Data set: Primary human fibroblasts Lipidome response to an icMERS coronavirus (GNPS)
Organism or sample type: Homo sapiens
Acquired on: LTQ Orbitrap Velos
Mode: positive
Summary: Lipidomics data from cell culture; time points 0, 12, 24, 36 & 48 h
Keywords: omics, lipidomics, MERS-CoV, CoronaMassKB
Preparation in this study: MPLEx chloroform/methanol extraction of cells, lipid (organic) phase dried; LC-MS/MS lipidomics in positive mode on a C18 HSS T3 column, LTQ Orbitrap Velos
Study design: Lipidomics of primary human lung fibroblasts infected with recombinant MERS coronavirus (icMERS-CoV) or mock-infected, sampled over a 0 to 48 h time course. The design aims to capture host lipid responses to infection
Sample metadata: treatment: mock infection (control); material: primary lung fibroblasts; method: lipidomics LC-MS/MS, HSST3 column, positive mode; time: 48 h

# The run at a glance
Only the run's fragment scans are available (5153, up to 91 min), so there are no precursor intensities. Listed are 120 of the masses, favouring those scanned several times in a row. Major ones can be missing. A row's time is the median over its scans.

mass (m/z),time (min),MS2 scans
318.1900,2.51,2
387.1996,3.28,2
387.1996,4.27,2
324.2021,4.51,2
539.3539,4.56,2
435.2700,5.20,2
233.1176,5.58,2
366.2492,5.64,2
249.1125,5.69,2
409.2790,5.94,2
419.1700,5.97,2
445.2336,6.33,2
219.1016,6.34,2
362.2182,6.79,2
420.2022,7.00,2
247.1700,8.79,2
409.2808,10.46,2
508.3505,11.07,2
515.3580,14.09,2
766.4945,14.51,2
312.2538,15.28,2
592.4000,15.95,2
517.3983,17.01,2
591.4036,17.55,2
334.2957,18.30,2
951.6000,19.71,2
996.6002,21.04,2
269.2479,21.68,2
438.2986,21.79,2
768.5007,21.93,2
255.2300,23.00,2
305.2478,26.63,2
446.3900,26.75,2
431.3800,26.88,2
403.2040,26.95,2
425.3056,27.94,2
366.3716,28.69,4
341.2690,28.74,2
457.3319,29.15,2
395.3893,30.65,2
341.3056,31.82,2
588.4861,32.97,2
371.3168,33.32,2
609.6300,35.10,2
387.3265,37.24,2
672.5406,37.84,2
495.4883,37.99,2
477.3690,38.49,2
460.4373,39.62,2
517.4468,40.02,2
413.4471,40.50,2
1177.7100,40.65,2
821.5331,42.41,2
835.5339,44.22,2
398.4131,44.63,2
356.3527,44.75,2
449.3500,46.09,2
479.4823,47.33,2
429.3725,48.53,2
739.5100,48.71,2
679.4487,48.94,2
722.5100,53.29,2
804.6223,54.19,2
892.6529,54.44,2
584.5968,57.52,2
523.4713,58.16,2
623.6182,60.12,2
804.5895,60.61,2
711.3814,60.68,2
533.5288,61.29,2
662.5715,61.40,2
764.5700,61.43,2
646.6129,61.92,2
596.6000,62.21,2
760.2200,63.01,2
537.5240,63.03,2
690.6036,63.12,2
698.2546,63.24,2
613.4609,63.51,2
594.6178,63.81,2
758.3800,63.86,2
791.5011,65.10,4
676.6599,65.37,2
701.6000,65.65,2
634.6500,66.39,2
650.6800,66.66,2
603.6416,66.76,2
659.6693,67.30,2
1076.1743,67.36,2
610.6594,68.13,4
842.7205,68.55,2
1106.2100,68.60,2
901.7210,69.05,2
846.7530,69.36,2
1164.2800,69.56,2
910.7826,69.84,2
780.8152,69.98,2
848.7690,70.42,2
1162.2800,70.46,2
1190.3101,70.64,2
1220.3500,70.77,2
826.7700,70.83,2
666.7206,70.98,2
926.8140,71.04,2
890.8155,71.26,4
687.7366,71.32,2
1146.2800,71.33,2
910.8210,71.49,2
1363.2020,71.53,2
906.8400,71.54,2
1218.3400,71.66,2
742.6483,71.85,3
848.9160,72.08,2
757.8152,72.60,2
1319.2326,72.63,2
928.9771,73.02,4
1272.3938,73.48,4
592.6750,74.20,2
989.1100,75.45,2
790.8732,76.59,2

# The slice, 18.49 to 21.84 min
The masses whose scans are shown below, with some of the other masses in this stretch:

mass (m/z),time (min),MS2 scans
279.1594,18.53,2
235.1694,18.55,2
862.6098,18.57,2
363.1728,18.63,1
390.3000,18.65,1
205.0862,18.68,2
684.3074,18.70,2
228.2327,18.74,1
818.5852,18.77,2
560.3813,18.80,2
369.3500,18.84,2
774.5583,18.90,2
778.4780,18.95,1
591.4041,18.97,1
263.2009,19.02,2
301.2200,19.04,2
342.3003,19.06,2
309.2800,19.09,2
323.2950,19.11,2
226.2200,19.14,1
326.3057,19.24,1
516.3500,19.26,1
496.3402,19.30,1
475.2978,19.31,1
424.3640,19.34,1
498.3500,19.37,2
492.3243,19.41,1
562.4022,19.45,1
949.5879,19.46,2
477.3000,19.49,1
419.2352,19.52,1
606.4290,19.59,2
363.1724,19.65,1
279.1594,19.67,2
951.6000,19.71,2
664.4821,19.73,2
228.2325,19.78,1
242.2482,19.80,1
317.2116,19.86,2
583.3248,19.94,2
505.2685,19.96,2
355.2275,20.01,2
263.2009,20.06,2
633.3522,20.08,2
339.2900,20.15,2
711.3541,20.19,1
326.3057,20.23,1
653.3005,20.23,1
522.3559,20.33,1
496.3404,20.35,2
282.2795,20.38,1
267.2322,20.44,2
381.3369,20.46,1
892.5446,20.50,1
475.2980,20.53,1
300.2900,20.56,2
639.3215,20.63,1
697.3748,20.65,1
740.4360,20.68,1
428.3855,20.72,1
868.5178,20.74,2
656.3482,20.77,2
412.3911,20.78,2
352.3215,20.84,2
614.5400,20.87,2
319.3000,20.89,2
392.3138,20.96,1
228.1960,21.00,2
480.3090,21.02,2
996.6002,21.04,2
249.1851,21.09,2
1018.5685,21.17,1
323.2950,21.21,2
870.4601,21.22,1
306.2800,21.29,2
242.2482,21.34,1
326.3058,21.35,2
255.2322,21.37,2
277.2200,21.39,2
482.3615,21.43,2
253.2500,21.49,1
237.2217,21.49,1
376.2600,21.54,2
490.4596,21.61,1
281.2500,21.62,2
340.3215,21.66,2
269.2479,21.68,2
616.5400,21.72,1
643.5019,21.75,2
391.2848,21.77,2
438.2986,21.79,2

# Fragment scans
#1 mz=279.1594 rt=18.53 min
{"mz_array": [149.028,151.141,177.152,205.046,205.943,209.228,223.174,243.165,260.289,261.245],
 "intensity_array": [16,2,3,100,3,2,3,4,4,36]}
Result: Composition C16H23O4+; not identified further. This scan alone may not settle the call. Much of the strong signal is not assigned to this ion.

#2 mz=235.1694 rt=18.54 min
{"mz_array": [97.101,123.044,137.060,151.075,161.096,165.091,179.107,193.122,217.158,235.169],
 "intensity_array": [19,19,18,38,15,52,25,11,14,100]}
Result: Likely formula C15H22O2 ([M+H]+, ion C15H23O2+). Estimated probability 0.93.
Assigned peaks:
97.101: C7H13+
123.044: C7H7O2+
137.060: C8H9O2+ loss of C7H14
151.075: C9H11O2+ loss of C6H12
161.096: C11H13O+ loss of C4H10O
165.091: C10H13O2+ loss of C5H10
179.107: C11H15O2+ loss of C4H8
193.122: C12H17O2+ loss of C3H6
217.158: C15H21O+ loss of H2O
235.169: C15H23O2+ (precursor)

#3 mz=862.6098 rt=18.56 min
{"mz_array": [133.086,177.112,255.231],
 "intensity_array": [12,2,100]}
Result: [M+NH4]+ of C42H84O16; a weak lead is CCCCCCCCCCCCCC(=O)OCCOCCOCCOCCOCCOCCOCCOCCOCCOCCOCCOCCOCCOCCO or something close to it. Estimated probability 0.52.
Assigned peaks:
133.086: C6H13O3+
255.231: C16H31O2+
Structure candidates for C42H84O16 [M+NH4]+, most likely first:
CCCCCCCCCCCCCC(=O)OCCOCCOCCOCCOCCOCCOCCOCCOCCOCCOCCOCCOCCOCCO 0.45
none of these 0.55

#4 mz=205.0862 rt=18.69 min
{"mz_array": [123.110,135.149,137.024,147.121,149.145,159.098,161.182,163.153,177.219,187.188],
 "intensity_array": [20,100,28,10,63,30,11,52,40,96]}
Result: Composition C12H13O3+; not identified further. This scan alone may not settle the call. Much of the strong signal is not assigned to this ion.

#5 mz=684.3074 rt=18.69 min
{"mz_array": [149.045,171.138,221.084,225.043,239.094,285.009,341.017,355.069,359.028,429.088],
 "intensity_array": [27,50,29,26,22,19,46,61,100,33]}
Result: Reads as siloxane background ion. Estimated probability 0.95.

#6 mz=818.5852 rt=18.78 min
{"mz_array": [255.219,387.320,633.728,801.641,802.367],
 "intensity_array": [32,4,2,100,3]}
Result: Composition C40H84NO15+; not identified further. This scan alone may not settle the call. Much of the strong signal is not assigned to this ion.

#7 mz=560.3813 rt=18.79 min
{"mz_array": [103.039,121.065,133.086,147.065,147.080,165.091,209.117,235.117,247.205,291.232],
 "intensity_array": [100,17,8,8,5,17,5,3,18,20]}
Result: [M+NH4]+ of C29H50O9; a weak lead is CCCCCCCCCc1ccc(OCCOCCOCCOCCOCCOCCOCC(=O)O)cc1 or something close to it. Estimated probability 0.50.
Assigned peaks:
103.039: C4H7O3+
121.065: C8H9O+
133.086: C6H13O3+
147.065: C6H11O4+
147.080: C10H11O+
165.091: C10H13O2+
209.117: C12H17O3+
247.205: C17H27O+
291.232: C19H31O2+
Structure candidates for C29H50O9 [M+NH4]+, most likely first:
CCCCCCCCCc1ccc(OCCOCCOCCOCCOCCOCCOCC(=O)O)cc1 0.13
CCC(C)CCC(CC)c1ccc(OCCOCCOCCOCCOCCOCCOCC(=O)O)cc1 0.06
none of these 0.81

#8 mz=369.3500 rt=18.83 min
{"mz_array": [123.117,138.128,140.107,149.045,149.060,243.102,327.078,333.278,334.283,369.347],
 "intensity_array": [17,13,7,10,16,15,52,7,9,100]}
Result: Fragments with one fitting formula: 138.128 C9H16N+, 123.117 C9H15+.

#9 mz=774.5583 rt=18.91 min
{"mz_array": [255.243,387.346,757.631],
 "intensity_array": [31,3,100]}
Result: Composition C38H80NO14+; not identified further. This scan alone may not settle the call. Much of the strong signal is not assigned to this ion.

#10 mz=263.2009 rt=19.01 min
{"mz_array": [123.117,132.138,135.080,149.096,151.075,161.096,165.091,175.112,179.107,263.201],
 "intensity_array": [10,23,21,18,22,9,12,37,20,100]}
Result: Composition C17H27O2+; not identified further. Estimated probability 0.99.
Assigned peaks:
123.117: C9H15+
135.080: C9H11O+
149.096: C10H13O+
151.075: C9H11O2+
161.096: C11H13O+
165.091: C10H13O2+ loss of C7H14
175.112: C12H15O+ loss of C5H12O
179.107: C11H15O2+ loss of C6H12
263.201: C17H27O2+ (precursor)

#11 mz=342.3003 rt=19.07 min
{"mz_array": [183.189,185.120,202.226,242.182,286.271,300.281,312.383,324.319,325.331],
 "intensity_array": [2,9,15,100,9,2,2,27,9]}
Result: Composition C20H40NO3+; not identified further. This scan alone may not settle the call. Much of the strong signal is not assigned to this ion.

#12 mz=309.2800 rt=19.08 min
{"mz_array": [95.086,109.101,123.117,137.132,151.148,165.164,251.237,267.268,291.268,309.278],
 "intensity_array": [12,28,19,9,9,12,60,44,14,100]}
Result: Likely formula C20H36O2 ([M+H]+, ion C20H37O2+). Estimated probability 0.82.
Assigned peaks:
95.086: C7H11+
109.101: C8H13+
123.117: C9H15+
137.132: C10H17+
151.148: C11H19+
165.164: C12H21+
251.237: C17H31O+ loss of C3H6O
267.268: C18H35O+ loss of C2H2O
291.268: C20H35O+ loss of H2O
309.278: C20H37O2+ (precursor)

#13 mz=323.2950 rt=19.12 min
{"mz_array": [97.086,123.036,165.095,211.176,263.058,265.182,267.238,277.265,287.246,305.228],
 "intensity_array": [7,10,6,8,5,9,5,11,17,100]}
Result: Composition C21H39O2+; not identified further. This scan alone may not settle the call. Much of the strong signal is not assigned to this ion.

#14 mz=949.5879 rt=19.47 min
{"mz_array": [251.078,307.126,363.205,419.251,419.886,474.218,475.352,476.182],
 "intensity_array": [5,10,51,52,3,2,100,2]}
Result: Ion formula probably C56H87O8P2+. This scan alone may not settle the call. Estimated probability 0.74.
Assigned peaks:
363.205: C14H37O6P2+
Structure candidates for C28H43O4P [2M+H]+, most likely first:
bis(2,4-ditert-butylphenyl) hydrogen phosphate, CC(C)(C)c1ccc(OP(=O)(O)Oc2ccc(C(C)(C)C)cc2C(C)(C)C)c(C(C)(C)C)c1 0.29
bis(2,6-ditert-butylphenyl) hydrogen phosphate, CC(C)(C)c1cccc(C(C)(C)C)c1OP(=O)(O)Oc1c(C(C)(C)C)cccc1C(C)(C)C 0.03
none of these 0.68

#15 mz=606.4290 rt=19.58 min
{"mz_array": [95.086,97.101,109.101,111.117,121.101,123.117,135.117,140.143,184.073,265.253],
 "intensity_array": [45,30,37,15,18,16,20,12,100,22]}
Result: Fragments with one fitting formula: 140.143 C9H18N+, 135.117 C10H15+, 123.117 C9H15+, 121.101 C9H13+, 111.117 C8H15+, 109.101 C8H13+, 97.101 C7H13+, 95.086 C7H11+.

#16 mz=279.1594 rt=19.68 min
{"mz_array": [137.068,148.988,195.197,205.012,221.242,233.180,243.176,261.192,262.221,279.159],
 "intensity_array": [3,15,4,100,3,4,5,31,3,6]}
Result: Composition C16H23O4+; not identified further. This scan alone may not settle the call. Much of the strong signal is not assigned to this ion.

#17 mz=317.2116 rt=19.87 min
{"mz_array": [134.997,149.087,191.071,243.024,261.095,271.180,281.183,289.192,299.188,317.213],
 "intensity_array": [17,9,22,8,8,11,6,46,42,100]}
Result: Composition C20H29O3+; not identified further. This scan alone may not settle the call.

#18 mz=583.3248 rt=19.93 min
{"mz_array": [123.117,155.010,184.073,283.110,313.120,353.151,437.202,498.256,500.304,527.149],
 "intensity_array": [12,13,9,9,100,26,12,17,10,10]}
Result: Fragments with one fitting formula: 123.117 C9H15+.

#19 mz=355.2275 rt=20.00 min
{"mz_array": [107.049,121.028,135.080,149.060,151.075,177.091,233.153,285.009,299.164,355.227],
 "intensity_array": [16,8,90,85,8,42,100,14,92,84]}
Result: Likely formula C23H30O3 ([M+H]+, ion C23H31O3+). Estimated probability 0.98.
Assigned peaks:
107.049: C7H7O+
121.028: C7H5O2+
135.080: C9H11O+
149.060: C9H9O2+
151.075: C9H11O2+
177.091: C11H13O2+
233.153: C15H21O2+
299.164: C19H23O3+ loss of C4H8
355.227: C23H31O3+ (precursor)

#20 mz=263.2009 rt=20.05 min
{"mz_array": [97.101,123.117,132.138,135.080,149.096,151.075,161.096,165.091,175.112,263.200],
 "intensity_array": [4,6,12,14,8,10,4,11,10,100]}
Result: Likely formula C17H26O2 ([M+H]+, ion C17H27O2+). Estimated probability 0.76.
Assigned peaks:
97.101: C7H13+
123.117: C9H15+
135.080: C9H11O+
149.096: C10H13O+
151.075: C9H11O2+
161.096: C11H13O+
165.091: C10H13O2+ loss of C7H14
175.112: C12H15O+ loss of C5H12O
263.200: C17H27O2+ (precursor)

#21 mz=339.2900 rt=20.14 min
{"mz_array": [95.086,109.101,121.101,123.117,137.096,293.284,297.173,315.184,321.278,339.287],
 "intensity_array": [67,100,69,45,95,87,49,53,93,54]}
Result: Composition C21H39O3+; not identified further. Estimated probability 1.00.
Assigned peaks:
95.086: C7H11+
109.101: C8H13+
121.101: C9H13+
123.117: C9H15+
137.096: C9H13O+
293.284: C20H37O+ loss of CH2O2
321.278: C21H37O2+ loss of H2O
339.287: C21H39O3+ (precursor)

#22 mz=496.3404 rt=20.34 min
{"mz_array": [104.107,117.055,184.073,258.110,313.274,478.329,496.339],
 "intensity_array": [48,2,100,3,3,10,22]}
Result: Fragments are those of a lysophosphatidylcholine. Mass fits LPC 16:0, C24H50NO7P, as [M+H]+. The spectrum gives chain length, not branching or attachment site.
Assigned peaks:
104.107: C5H14NO+
184.073: C5H15NO4P+
478.329: C24H49NO6P+ loss of H2O
496.339: C24H51NO7P+ (precursor)

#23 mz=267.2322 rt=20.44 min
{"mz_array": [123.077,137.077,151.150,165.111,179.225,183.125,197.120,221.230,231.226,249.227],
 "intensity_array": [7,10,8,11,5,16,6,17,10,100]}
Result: Composition C17H31O2+; not identified further. This scan alone may not settle the call. Much of the strong signal is not assigned to this ion.

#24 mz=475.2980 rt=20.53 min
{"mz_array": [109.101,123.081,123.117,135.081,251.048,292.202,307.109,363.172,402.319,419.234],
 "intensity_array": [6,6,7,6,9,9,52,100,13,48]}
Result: Likely formula C28H43O4P ([M+H]+, ion C28H44O4P+). Estimated probability 0.93.
Assigned peaks:
109.101: C8H13+
123.081: C8H11O+
123.117: C9H15+
135.081: C9H11O+
307.109: C16H20O4P+
363.172: C20H28O4P+
419.234: C24H36O4P+ loss of C4H8
Structure candidates for C28H43O4P [M+H]+, most likely first:
bis(2,4-ditert-butylphenyl) hydrogen phosphate, CC(C)(C)c1ccc(OP(=O)(O)Oc2ccc(C(C)(C)C)cc2C(C)(C)C)c(C(C)(C)C)c1 0.53
none of these 0.47

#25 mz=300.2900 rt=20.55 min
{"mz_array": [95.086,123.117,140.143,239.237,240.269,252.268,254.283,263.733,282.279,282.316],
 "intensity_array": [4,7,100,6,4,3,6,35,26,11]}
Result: Likely formula C18H37NO2 ([M+H]+, ion C18H38NO2+). Estimated probability 1.00.
Assigned peaks:
95.086: C7H11+
123.117: C9H15+
140.143: C9H18N+
239.237: C16H31O+ loss of C2H7NO
254.283: C17H36N+ loss of CH2O2
282.279: C18H36NO+ loss of H2O

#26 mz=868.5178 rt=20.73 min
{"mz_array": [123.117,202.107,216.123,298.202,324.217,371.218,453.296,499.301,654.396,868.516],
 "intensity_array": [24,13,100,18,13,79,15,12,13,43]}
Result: Fragments with one fitting formula: 123.117 C9H15+.

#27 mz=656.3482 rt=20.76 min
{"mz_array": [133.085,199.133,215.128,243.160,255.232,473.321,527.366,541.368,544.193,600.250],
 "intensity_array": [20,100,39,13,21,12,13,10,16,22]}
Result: Unknown.

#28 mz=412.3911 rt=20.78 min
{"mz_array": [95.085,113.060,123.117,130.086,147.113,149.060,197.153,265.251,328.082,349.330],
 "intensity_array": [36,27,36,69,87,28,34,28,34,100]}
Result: Fragments with one fitting formula: 123.117 C9H15+, 95.085 C7H11+.

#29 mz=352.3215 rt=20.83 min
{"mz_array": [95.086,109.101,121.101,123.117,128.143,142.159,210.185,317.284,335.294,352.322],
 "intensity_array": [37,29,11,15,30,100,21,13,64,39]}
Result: Composition C22H42NO2+; not identified further. Estimated probability 0.95.
Assigned peaks:
95.086: C7H11+
109.101: C8H13+
121.101: C9H13+
123.117: C9H15+
128.143: C8H18N+
142.159: C9H20N+
210.185: C13H24NO+
317.284: C22H37O+ loss of H2O + NH3
335.294: C22H39O2+ loss of NH3
352.322: C22H42NO2+ (precursor)

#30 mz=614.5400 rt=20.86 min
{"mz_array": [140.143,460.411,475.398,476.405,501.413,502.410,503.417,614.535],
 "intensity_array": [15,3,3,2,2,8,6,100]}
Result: Reads as inorganic or metal-containing ion. This scan alone may not settle the call. Estimated probability 0.65.

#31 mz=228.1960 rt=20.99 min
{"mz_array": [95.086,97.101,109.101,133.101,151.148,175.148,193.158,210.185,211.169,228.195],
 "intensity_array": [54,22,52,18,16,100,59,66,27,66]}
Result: Composition C13H26NO2+; not identified further. Estimated probability 1.00. Likely class: Fatty Acyls.
Assigned peaks:
95.086: C7H11+
97.101: C7H13+
109.101: C8H13+
133.101: C10H13+
151.148: C11H19+ loss of C2H7NO2
175.148: C13H19+ loss of 2 H2O + NH3
193.158: C13H21O+ loss of H2O + NH3
210.185: C13H24NO+ loss of H2O
211.169: C13H23O2+ loss of NH3
228.195: C13H26NO2+ (precursor)

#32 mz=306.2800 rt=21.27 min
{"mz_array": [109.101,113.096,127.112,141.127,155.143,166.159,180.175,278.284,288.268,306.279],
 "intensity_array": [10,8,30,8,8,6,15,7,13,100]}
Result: Composition C20H36NO+; not identified further. Estimated probability 0.98.
Assigned peaks:
109.101: C8H13+
113.096: C7H13O+
127.112: C8H15O+
141.127: C9H17O+
155.143: C10H19O+
166.159: C11H20N+
180.175: C12H22N+
278.284: C19H36N+ loss of CO
288.268: C20H34N+ loss of H2O
306.279: C20H36NO+ (precursor)

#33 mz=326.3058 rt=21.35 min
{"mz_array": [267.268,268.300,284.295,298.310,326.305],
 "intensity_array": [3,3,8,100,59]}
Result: Composition C20H40NO2+; not identified further. Estimated probability 1.00.
Assigned peaks:
284.295: C18H38NO+ loss of C2H2O
298.310: C19H40NO+ loss of CO
326.305: C20H40NO2+ (precursor)

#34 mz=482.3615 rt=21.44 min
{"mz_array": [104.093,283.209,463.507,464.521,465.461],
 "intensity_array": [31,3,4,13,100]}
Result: Composition C24H53NO6P+; not identified further. This scan alone may not settle the call. Much of the strong signal is not assigned to this ion.

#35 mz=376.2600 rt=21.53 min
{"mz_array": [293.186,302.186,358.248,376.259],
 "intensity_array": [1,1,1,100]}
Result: [M+H]+ of C21H33N3O3; best candidate, uncertain: CC(C)(C)C(=O)Nc1cc(NC(=O)C(C)(C)C)cc(NC(=O)C(C)(C)C)c1. Estimated probability 0.51.
Assigned peaks:
293.186: C16H25N2O3+ loss of C5H9N
302.186: C17H24N3O2+ loss of C4H10O
358.248: C21H32N3O2+ loss of H2O
376.259: C21H34N3O3+ (precursor)
Structure candidates for C21H33N3O3 [M+H]+, most likely first:
CC(C)(C)C(=O)Nc1cc(NC(=O)C(C)(C)C)cc(NC(=O)C(C)(C)C)c1 0.51
CCC1C=CCCC2(CC3CCC4CC5(NC(=N2)N34)OC(C)CCC5O)O1 0.04
none of these 0.45

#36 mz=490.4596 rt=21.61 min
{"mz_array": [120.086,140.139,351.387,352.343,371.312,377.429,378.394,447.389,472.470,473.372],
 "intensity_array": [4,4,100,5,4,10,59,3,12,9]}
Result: Likely formula C28H55N7 ([M+H]+, ion C28H56N7+). This scan alone may not settle the call. Estimated probability 0.81.
Assigned peaks:
352.343: C20H42N5+

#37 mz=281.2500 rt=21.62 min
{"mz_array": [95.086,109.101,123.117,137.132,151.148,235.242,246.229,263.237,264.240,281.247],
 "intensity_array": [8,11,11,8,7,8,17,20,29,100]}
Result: Composition C18H33O2+; not identified further. Estimated probability 1.00.
Assigned peaks:
95.086: C7H11+
109.101: C8H13+
123.117: C9H15+
137.132: C10H17+
151.148: C11H19+
235.242: C17H31+ loss of CH2O2
263.237: C18H31O+ loss of H2O
281.247: C18H33O2+ (precursor)

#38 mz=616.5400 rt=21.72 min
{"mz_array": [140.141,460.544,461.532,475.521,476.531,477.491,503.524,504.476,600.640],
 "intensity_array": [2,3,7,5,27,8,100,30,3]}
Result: Reads as inorganic or metal-containing ion. This scan alone may not settle the call. Estimated probability 0.78.

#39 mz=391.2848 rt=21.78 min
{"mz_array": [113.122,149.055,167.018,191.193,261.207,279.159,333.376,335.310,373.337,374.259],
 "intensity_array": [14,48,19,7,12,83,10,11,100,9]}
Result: Ion formula probably C24H39O4+. Much of the strong signal is not assigned to this ion.

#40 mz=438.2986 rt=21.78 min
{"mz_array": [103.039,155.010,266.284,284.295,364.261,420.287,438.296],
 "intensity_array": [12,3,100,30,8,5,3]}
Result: [M+H]+ of LPE O-16:1, C21H44NO6P; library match, given at the level the spectrum supports.
Assigned peaks:
155.010: C3H8O5P+
266.284: C18H36N+
284.295: C18H38NO+
364.261: C18H39NO4P+ loss of C3H6O2
420.287: C21H43NO5P+ loss of H2O
438.296: C21H45NO6P+ (precursor)

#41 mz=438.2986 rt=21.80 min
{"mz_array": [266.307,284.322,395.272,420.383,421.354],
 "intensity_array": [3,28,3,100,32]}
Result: Composition C21H45NO6P+; not identified further. This scan alone may not settle the call. Much of the strong signal is not assigned to this ion.

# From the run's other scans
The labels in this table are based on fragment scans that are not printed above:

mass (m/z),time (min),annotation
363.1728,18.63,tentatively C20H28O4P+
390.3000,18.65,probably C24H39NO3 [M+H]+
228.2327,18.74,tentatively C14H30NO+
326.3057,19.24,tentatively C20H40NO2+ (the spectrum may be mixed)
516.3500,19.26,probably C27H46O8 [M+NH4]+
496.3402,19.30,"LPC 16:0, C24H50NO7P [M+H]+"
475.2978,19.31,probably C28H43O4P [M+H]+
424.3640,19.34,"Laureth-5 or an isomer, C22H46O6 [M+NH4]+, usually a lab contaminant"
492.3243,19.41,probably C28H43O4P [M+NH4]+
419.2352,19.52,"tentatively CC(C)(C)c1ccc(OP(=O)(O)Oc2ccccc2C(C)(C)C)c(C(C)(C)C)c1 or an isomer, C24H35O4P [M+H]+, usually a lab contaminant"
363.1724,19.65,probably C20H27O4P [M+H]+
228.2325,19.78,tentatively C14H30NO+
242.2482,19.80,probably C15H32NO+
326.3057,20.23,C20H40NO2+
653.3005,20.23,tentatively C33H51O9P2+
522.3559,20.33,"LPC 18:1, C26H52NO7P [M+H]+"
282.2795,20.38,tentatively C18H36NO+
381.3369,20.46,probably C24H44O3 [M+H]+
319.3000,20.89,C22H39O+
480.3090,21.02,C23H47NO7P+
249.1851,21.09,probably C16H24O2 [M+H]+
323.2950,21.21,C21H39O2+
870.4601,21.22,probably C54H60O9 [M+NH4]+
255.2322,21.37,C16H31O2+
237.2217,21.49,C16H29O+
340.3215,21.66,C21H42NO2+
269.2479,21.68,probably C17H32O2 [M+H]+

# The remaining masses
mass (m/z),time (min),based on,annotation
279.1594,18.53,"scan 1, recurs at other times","probably C16H23O4+ (the spectrum may be mixed) (perhaps background, or a peak's tail)"
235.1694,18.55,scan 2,probably C15H22O2 [M+H]+
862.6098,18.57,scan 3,"tentatively CCCCCCCCCCCCCC(=O)OCCOCCOCCOCCOCCOCCOCCOCCOCCOCCOCCOCCOCCOCCO or an isomer, C42H84O16 [M+NH4]+, usually a lab contaminant"
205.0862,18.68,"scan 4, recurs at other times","probably C12H13O3+ (the spectrum may be mixed) (perhaps background, or a peak's tail)"
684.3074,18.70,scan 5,probably a siloxane background ion
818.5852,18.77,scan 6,probably C40H84NO15+ (the spectrum may be mixed)
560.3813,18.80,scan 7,"tentatively CCCCCCCCCc1ccc(OCCOCCOCCOCCOCCOCCOCC(=O)O)cc1 or an isomer, C29H50O9 [M+NH4]+, usually a lab contaminant"
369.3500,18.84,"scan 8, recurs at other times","no label (perhaps background, or a peak's tail)"
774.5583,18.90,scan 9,probably C38H80NO14+ (the spectrum may be mixed)
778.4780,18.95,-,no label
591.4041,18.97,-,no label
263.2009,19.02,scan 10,C17H27O2+
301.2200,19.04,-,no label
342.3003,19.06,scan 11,probably C20H40NO3+ (the spectrum may be mixed)
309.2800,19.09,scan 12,probably C20H36O2 [M+H]+
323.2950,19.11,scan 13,probably C21H39O2+ (the spectrum may be mixed)
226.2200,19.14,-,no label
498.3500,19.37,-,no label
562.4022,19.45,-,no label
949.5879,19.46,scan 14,tentatively C56H87O8P2+
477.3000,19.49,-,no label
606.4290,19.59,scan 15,no label
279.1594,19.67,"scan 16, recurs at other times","probably C16H23O4+ (the spectrum may be mixed) (perhaps background, or a peak's tail)"
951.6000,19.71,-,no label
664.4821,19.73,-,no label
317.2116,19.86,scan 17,probably C20H29O3+
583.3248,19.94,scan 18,no label
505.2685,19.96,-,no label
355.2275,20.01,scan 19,probably C23H30O3 [M+H]+
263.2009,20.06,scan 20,probably C17H26O2 [M+H]+
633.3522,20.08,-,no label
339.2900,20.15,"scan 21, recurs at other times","C21H39O3+ (perhaps background, or a peak's tail)"
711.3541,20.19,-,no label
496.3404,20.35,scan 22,"LPC 16:0, C24H50NO7P [M+H]+"
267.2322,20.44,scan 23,probably C17H31O2+ (the spectrum may be mixed)
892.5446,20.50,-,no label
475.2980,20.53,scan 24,probably C28H43O4P [M+H]+
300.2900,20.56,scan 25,probably C18H37NO2 [M+H]+
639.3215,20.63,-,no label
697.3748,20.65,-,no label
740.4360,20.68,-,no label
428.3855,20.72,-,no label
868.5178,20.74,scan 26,no label
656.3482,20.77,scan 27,no label
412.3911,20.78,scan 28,no label
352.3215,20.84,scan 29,C22H42NO2+
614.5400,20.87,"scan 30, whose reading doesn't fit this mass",no label
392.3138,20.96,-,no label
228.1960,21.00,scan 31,C13H26NO2+
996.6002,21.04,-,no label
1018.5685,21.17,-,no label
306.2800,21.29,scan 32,C20H36NO+
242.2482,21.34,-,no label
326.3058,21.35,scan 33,C20H40NO2+
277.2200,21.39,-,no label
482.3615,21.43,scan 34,probably C24H53NO6P+ (the spectrum may be mixed)
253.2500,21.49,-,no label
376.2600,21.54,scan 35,"tentatively CC(C)(C)C(=O)Nc1cc(NC(=O)C(C)(C)C)cc(NC(=O)C(C)(C)C)c1, C21H33N3O3 [M+H]+, usually a lab contaminant"
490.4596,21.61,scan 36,probably C28H55N7 [M+H]+
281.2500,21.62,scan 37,C18H33O2+
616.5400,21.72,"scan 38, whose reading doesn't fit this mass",no label
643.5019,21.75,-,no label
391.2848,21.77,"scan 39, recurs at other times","tentatively C24H39O4+ (the spectrum may be mixed) (perhaps background, or a peak's tail)"
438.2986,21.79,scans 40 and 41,"putatively LPE O-16:1, C21H44NO6P [M+H]+"